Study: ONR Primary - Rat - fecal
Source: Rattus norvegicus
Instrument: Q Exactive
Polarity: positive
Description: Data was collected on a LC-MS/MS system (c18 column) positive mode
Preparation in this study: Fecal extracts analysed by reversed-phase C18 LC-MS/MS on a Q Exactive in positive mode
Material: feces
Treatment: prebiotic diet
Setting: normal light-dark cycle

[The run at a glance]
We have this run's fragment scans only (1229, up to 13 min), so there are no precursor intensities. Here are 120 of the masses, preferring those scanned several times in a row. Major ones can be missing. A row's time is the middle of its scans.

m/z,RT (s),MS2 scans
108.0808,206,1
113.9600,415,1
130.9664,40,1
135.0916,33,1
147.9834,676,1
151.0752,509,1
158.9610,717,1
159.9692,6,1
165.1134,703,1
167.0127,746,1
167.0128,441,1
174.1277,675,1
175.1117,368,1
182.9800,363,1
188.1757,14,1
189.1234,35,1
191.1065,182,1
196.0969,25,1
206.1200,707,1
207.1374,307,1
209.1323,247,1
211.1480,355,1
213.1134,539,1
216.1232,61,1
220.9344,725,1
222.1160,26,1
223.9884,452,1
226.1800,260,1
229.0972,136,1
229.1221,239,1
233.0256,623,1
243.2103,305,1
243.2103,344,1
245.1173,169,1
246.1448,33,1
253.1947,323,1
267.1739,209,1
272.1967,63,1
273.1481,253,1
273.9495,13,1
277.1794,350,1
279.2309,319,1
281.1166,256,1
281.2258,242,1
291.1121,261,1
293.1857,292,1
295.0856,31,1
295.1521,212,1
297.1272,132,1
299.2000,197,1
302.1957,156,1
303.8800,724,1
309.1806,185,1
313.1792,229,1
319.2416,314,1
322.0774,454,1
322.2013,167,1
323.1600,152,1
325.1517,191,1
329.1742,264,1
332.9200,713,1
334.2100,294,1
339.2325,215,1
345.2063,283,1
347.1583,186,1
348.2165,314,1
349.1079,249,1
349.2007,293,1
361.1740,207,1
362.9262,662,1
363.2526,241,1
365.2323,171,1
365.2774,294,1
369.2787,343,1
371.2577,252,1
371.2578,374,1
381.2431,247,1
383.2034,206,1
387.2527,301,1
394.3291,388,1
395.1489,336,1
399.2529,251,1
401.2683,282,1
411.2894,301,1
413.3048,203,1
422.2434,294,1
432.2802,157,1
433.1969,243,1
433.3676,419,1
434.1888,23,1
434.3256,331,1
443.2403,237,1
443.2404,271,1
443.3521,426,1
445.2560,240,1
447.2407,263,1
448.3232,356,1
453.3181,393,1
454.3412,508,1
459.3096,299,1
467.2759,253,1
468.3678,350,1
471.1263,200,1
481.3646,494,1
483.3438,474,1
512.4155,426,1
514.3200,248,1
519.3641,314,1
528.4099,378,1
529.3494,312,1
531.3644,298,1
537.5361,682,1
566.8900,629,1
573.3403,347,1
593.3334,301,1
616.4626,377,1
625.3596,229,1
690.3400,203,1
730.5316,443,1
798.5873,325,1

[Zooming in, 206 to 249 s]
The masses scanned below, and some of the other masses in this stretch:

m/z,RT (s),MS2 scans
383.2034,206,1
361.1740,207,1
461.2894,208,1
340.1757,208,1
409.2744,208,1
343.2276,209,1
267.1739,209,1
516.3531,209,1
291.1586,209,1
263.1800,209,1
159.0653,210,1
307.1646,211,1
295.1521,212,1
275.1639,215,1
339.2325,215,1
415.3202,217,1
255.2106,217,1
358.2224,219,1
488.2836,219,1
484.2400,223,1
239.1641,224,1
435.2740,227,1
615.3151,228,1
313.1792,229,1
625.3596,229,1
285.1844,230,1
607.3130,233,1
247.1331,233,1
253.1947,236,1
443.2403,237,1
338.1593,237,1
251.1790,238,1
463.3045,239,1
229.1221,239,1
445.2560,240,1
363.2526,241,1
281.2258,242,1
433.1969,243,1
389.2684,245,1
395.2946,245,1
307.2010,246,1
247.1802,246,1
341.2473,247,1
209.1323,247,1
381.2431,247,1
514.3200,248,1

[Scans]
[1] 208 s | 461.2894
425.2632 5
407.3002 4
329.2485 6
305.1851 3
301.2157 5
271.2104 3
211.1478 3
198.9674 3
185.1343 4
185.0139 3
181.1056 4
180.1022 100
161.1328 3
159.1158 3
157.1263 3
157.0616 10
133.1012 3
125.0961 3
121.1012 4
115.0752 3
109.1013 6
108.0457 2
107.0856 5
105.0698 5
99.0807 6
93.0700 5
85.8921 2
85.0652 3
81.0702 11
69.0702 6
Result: Best ion formula, uncertain: C27H41O6+. This scan alone may not settle the call. Some main peaks are unassigned, so the spectrum may be mixed.

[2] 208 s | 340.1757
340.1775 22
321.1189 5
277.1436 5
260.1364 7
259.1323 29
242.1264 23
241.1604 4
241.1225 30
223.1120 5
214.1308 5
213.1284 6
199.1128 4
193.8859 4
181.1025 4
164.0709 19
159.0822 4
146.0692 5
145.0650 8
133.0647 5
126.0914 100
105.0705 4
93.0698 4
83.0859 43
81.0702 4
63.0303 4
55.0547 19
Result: Best ion formula, uncertain: C17H26NO6+. This scan alone may not settle the call. (p = 0.82).
Peak assignments: 55.0547 C4H7+ | 83.0859 C6H11+ | 105.0705 C8H9+ | 126.0914 C7H12NO+ | 133.0647 C9H9O+ | 145.0650 C10H9O+ | 164.0709 C9H10NO2+ | 199.1128 C14H15O+ | 213.1284 C15H17O+ | 223.1120 C16H15O+ | 241.1225 C16H17O2+ | 259.1323 C16H19O3+ | 277.1436 C16H21O4+ loss of CH5NO2 | 340.1775 precursor

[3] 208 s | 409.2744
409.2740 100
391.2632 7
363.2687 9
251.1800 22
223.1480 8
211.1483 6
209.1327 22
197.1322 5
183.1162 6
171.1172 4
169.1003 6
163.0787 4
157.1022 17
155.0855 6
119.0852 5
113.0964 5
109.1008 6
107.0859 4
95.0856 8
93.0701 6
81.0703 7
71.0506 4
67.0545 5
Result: Best ion formula, uncertain: C27H37O3+. (p = 0.64).
Peak assignments: 67.0545 C5H7+ | 81.0703 C6H9+ | 93.0701 C7H9+ | 95.0856 C7H11+ | 107.0859 C8H11+ | 109.1008 C8H13+ | 113.0964 C7H13O+ | 119.0852 C9H11+ | 155.0855 C12H11+ | 157.1022 C12H13+ | 169.1003 C13H13+ | 171.1172 C13H15+ | 183.1162 C14H15+ | 197.1322 C15H17+ | 209.1327 C16H17+ | 211.1483 C16H19+ | 223.1480 C17H19+ | 251.1800 C19H23+ | 363.2687 C26H35O+ loss of CH2O2 | 391.2632 C27H35O2+ loss of H2O | 409.2740 precursor

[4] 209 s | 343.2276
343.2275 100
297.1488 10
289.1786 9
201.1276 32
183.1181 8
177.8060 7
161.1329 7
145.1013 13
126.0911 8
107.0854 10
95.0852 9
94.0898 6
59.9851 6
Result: Best ion formula, uncertain: C22H31O3+. This scan alone may not settle the call. (p = 0.64).
Peak assignments: 95.0852 C7H11+ | 107.0854 C8H11+ | 145.1013 C11H13+ | 161.1329 C12H17+ | 201.1276 C14H17O+ | 343.2275 precursor

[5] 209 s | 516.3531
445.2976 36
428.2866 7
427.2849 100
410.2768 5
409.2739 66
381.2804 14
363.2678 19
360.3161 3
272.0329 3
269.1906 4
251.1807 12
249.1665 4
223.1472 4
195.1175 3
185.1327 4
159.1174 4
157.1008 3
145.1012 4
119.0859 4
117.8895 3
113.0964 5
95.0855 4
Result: C27H50NO8+; most likely C27H46O8 as [M+NH4]+. No structure assigned.

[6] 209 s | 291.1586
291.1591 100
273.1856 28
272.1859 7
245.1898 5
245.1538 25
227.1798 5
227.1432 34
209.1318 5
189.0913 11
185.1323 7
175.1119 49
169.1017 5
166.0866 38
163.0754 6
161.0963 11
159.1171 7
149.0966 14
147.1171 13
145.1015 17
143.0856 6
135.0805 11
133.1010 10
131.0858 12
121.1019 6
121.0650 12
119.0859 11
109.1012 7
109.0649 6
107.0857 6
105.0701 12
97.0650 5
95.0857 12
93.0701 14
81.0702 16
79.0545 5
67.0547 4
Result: Best ion formula, uncertain: C17H23O4+. (p = 0.72).
Peak assignments: 67.0547 C5H7+ | 79.0545 C6H7+ | 81.0702 C6H9+ | 93.0701 C7H9+ | 95.0857 C7H11+ | 97.0650 C6H9O+ | 105.0701 C8H9+ | 107.0857 C8H11+ | 109.0649 C7H9O+ | 109.1012 C8H13+ | 119.0859 C9H11+ | 121.0650 C8H9O+ | 121.1019 C9H13+ | 131.0858 C10H11+ | 133.1010 C10H13+ | 135.0805 C9H11O+ | 143.0856 C11H11+ | 145.1015 C11H13+ | 147.1171 C11H15+ | 149.0966 C10H13O+ | 159.1171 C12H15+ | 161.0963 C11H13O+ | 163.0754 C10H11O2+ | 169.1017 C13H13+ | 175.1119 C12H15O+ | 185.1323 C14H17+ | 189.0913 C12H13O2+ | 209.1318 C16H17+ | 227.1432 C16H19O+ loss of CH2O2 + H2O | 245.1538 C16H21O2+ loss of CH2O2 | 291.1591 precursor

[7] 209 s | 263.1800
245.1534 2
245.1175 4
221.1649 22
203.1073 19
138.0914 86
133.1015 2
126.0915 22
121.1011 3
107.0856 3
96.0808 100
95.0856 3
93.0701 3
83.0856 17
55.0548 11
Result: Fragments with one fitting formula: 83.0856 C6H11+, 55.0548 C4H7+.

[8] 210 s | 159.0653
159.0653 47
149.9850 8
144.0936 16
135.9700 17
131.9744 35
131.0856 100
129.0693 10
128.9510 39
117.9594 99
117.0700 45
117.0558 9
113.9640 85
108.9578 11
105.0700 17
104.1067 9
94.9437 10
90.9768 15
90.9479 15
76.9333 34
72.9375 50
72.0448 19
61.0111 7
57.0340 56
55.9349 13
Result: Best ion formula, uncertain: C7H11O4+. This scan alone may not settle the call.

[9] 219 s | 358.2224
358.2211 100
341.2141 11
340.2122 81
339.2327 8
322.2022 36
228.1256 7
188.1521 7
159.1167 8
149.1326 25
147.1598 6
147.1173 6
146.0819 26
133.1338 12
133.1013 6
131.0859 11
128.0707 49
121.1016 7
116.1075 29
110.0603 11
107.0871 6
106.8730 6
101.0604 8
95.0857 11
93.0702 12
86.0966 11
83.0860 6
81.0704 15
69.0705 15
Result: Best ion formula, uncertain: C18H32NO6+. This ion alone may not settle the call. (p = 0.68).
Peak assignments: 69.0705 C5H9+ | 81.0704 C6H9+ | 83.0860 C6H11+ | 86.0966 C5H12N+ | 93.0702 C7H9+ | 95.0857 C7H11+ | 101.0604 C5H9O2+ | 110.0603 C6H8NO+ | 116.1075 C6H14NO+ | 121.1016 C9H13+ | 128.0707 C6H10NO2+ | 131.0859 C10H11+ | 133.1013 C10H13+ | 146.0819 C6H12NO3+ | 147.1173 C11H15+ | 149.1326 C11H17+ | 159.1167 C12H15+ | 322.2022 C18H28NO4+ loss of 2 H2O | 340.2122 C18H30NO5+ loss of H2O | 358.2211 precursor

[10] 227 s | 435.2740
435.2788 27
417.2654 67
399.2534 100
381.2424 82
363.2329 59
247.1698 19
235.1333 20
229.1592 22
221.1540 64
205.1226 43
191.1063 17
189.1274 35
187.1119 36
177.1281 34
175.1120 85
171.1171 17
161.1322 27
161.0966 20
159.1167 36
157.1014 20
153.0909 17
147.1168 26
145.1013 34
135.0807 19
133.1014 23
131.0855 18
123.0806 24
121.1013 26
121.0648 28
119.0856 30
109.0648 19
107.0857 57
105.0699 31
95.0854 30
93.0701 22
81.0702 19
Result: Ion formula C25H39O6+; adduct and structure open. (p = 0.99).
Peak assignments: 81.0702 C6H9+ | 93.0701 C7H9+ | 95.0854 C7H11+ | 105.0699 C8H9+ | 107.0857 C8H11+ | 109.0648 C7H9O+ | 119.0856 C9H11+ | 121.0648 C8H9O+ | 121.1013 C9H13+ | 123.0806 C8H11O+ | 131.0855 C10H11+ | 133.1014 C10H13+ | 135.0807 C9H11O+ | 145.1013 C11H13+ | 147.1168 C11H15+ | 153.0909 C9H13O2+ | 157.1014 C12H13+ | 159.1167 C12H15+ | 161.0966 C11H13O+ | 161.1322 C12H17+ | 171.1171 C13H15+ | 175.1120 C12H15O+ | 177.1281 C12H17O+ | 187.1119 C13H15O+ | 189.1274 C13H17O+ | 191.1063 C12H15O2+ | 205.1226 C13H17O2+ | 221.1540 C14H21O2+ | 229.1592 C16H21O+ | 235.1333 C14H19O3+ | 247.1698 C16H23O2+ | 363.2329 C25H31O2+ | 381.2424 C25H33O3+ loss of 3 H2O | 399.2534 C25H35O4+ loss of 2 H2O | 417.2654 C25H37O5+ loss of H2O | 435.2788 precursor

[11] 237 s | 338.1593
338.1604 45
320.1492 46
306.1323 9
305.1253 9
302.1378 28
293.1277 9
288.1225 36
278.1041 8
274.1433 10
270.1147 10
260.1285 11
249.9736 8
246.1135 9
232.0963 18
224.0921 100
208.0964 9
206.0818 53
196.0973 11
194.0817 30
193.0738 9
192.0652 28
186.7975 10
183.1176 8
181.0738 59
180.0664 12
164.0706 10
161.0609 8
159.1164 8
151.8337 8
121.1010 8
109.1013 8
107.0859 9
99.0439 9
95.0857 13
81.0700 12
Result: C17H24NO6+; most likely C17H23NO6 as [M+H]+. No structure assigned. (p = 0.80).
Peak assignments: 81.0700 C6H9+ | 95.0857 C7H11+ | 99.0439 C5H7O2+ | 107.0859 C8H11+ | 109.1013 C8H13+ | 121.1010 C9H13+ | 159.1164 C12H15+ | 164.0706 C9H10NO2+ | 180.0664 C9H10NO3+ | 181.0738 C9H11NO3+• | 183.1176 C14H15+ | 192.0652 C10H10NO3+ | 194.0817 C10H12NO3+ | 196.0973 C10H14NO3+ | 206.0818 C11H12NO3+ | 208.0964 C11H14NO3+ | 224.0921 C11H14NO4+ | 232.0963 C13H14NO3+ | 246.1135 C14H16NO3+ loss of C3H8O3 | 260.1285 C15H18NO3+ loss of C2H6O3 | 274.1433 C16H20NO3+ loss of CH2O2 + H2O | 288.1225 C16H18NO4+ | 302.1378 C17H20NO4+ loss of 2 H2O | 320.1492 C17H22NO5+ loss of H2O | 338.1604 precursor

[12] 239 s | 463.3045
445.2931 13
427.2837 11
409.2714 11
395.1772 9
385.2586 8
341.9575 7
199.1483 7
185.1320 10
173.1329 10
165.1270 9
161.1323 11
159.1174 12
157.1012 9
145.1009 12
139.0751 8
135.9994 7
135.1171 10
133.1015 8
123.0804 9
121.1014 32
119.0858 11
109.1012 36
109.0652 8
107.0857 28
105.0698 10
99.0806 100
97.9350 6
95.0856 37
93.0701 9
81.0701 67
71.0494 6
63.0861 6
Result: Ion formula C27H43O6+; adduct and structure open. (p = 0.98).
Peak assignments: 71.0494 C4H7O+ | 81.0701 C6H9+ | 93.0701 C7H9+ | 95.0856 C7H11+ | 99.0806 C6H11O+ | 105.0698 C8H9+ | 107.0857 C8H11+ | 109.0652 C7H9O+ | 109.1012 C8H13+ | 119.0858 C9H11+ | 121.1014 C9H13+ | 123.0804 C8H11O+ | 133.1015 C10H13+ | 135.1171 C10H15+ | 139.0751 C8H11O2+ | 145.1009 C11H13+ | 157.1012 C12H13+ | 159.1174 C12H15+ | 161.1323 C12H17+ | 165.1270 C11H17O+ | 173.1329 C13H17+ | 185.1320 C14H17+ | 199.1483 C15H19+ | 385.2586 C21H37O6+ loss of C6H6 | 427.2837 C27H39O4+ loss of 2 H2O

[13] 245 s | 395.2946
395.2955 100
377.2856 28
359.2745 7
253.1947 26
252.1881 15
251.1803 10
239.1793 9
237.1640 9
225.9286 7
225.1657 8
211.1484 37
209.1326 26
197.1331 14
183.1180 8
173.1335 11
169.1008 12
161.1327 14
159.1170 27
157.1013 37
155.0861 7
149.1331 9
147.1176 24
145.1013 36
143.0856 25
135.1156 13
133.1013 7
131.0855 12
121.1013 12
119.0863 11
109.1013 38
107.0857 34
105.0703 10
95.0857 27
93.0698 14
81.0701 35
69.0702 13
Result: Ion formula C27H39O2+; adduct and structure open. (p = 1.00).
Peak assignments: 69.0702 C5H9+ | 81.0701 C6H9+ | 93.0698 C7H9+ | 95.0857 C7H11+ | 105.0703 C8H9+ | 107.0857 C8H11+ | 109.1013 C8H13+ | 119.0863 C9H11+ | 121.1013 C9H13+ | 131.0855 C10H11+ | 133.1013 C10H13+ | 143.0856 C11H11+ | 145.1013 C11H13+ | 147.1176 C11H15+ | 149.1331 C11H17+ | 155.0861 C12H11+ | 157.1013 C12H13+ | 159.1170 C12H15+ | 161.1327 C12H17+ | 169.1008 C13H13+ | 173.1335 C13H17+ | 197.1331 C15H17+ | 209.1326 C16H17+ | 211.1484 C16H19+ | 237.1640 C18H21+ | 239.1793 C18H23+ | 251.1803 C19H23+ | 252.1881 C19H24+• | 253.1947 C19H25+ | 359.2745 C27H35+ loss of 2 H2O | 377.2856 C27H37O+ loss of H2O | 395.2955 precursor

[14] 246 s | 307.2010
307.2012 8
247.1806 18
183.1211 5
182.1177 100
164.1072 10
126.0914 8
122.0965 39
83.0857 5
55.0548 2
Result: Best ion formula, uncertain: C17H27N2O3+. (p = 0.51).
Peak assignments: 83.0857 C6H11+ | 122.0965 C8H12N+ | 126.0914 C7H12NO+ | 164.1072 C10H14NO+ | 182.1177 C10H16NO2+ | 247.1806 C15H23N2O+ loss of C2H4O2 | 307.2012 precursor

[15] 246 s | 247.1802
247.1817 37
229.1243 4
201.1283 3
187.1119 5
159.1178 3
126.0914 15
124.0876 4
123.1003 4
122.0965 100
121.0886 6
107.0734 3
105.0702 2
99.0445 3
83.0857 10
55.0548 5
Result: Ion formula C15H23N2O+; adduct and structure open. (p = 0.98).
Peak assignments: 55.0548 C4H7+ | 83.0857 C6H11+ | 122.0965 C8H12N+ | 126.0914 C7H12NO+ | 187.1119 C13H15O+ loss of C2H8N2 | 247.1817 precursor

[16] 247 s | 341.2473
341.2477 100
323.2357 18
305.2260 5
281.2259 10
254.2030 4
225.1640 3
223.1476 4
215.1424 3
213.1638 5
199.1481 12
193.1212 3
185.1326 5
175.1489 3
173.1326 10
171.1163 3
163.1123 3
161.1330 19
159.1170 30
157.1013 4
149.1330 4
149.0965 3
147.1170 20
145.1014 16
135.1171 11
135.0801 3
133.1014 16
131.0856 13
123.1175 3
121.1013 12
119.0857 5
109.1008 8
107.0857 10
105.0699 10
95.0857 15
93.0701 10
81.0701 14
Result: C23H33O2+; most likely C23H36O4 as [M+H-2H2O]+. No structure assigned. (p = 0.84). Class: Steroids and steroid derivatives.
Peak assignments: 81.0701 C6H9+ | 93.0701 C7H9+ | 95.0857 C7H11+ | 105.0699 C8H9+ | 107.0857 C8H11+ | 109.1008 C8H13+ | 119.0857 C9H11+ | 121.1013 C9H13+ | 123.1175 C9H15+ | 131.0856 C10H11+ | 133.1014 C10H13+ | 135.0801 C9H11O+ | 135.1171 C10H15+ | 145.1014 C11H13+ | 147.1170 C11H15+ | 149.0965 C10H13O+ | 149.1330 C11H17+ | 157.1013 C12H13+ | 159.1170 C12H15+ | 161.1330 C12H17+ | 163.1123 C11H15O+ | 171.1163 C13H15+ | 173.1326 C13H17+ | 175.1489 C13H19+ | 185.1326 C14H17+ | 199.1481 C15H19+ | 213.1638 C16H21+ | 215.1424 C15H19O+ | 223.1476 C17H19+ | 225.1640 C17H21+ | 254.2030 C19H26+• | 281.2259 C21H29+ loss of C2H4O2 | 305.2260 C23H29+ loss of 2 H2O | 341.2477 precursor

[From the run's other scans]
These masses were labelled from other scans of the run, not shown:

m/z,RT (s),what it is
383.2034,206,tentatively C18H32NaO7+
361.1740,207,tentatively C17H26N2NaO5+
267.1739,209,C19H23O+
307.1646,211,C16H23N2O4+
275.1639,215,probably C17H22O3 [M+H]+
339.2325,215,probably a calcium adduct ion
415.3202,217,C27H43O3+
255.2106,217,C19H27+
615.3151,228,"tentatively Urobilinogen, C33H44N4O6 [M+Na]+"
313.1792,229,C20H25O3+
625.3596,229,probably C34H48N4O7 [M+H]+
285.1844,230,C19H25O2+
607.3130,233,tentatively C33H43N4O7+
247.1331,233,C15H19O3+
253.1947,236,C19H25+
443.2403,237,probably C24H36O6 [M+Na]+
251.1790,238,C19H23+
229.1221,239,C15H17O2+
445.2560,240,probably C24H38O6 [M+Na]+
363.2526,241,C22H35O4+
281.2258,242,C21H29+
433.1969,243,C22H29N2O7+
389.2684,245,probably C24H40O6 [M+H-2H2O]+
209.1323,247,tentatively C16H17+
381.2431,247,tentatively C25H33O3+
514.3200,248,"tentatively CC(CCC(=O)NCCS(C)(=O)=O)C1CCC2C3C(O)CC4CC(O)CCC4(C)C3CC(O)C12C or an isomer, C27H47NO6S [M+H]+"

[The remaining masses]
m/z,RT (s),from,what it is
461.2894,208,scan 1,tentatively C27H41O6+ (the spectrum may be mixed)
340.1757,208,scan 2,tentatively C17H26NO6+
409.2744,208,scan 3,tentatively C27H37O3+
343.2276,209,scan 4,tentatively C22H31O3+
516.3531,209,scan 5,probably C27H46O8 [M+NH4]+
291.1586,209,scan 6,tentatively C17H23O4+
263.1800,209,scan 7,unlabelled
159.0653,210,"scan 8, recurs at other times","tentatively C7H11O4+ (perhaps background, or a peak's tail)"
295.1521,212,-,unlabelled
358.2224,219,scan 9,tentatively C18H32NO6+
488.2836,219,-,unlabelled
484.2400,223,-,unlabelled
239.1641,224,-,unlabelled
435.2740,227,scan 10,C25H39O6+
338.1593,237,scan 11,probably C17H23NO6 [M+H]+
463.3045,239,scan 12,C27H43O6+
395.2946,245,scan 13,C27H39O2+
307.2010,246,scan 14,tentatively C17H27N2O3+
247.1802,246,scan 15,C15H23N2O+
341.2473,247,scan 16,probably C23H36O4 [M+H-2H2O]+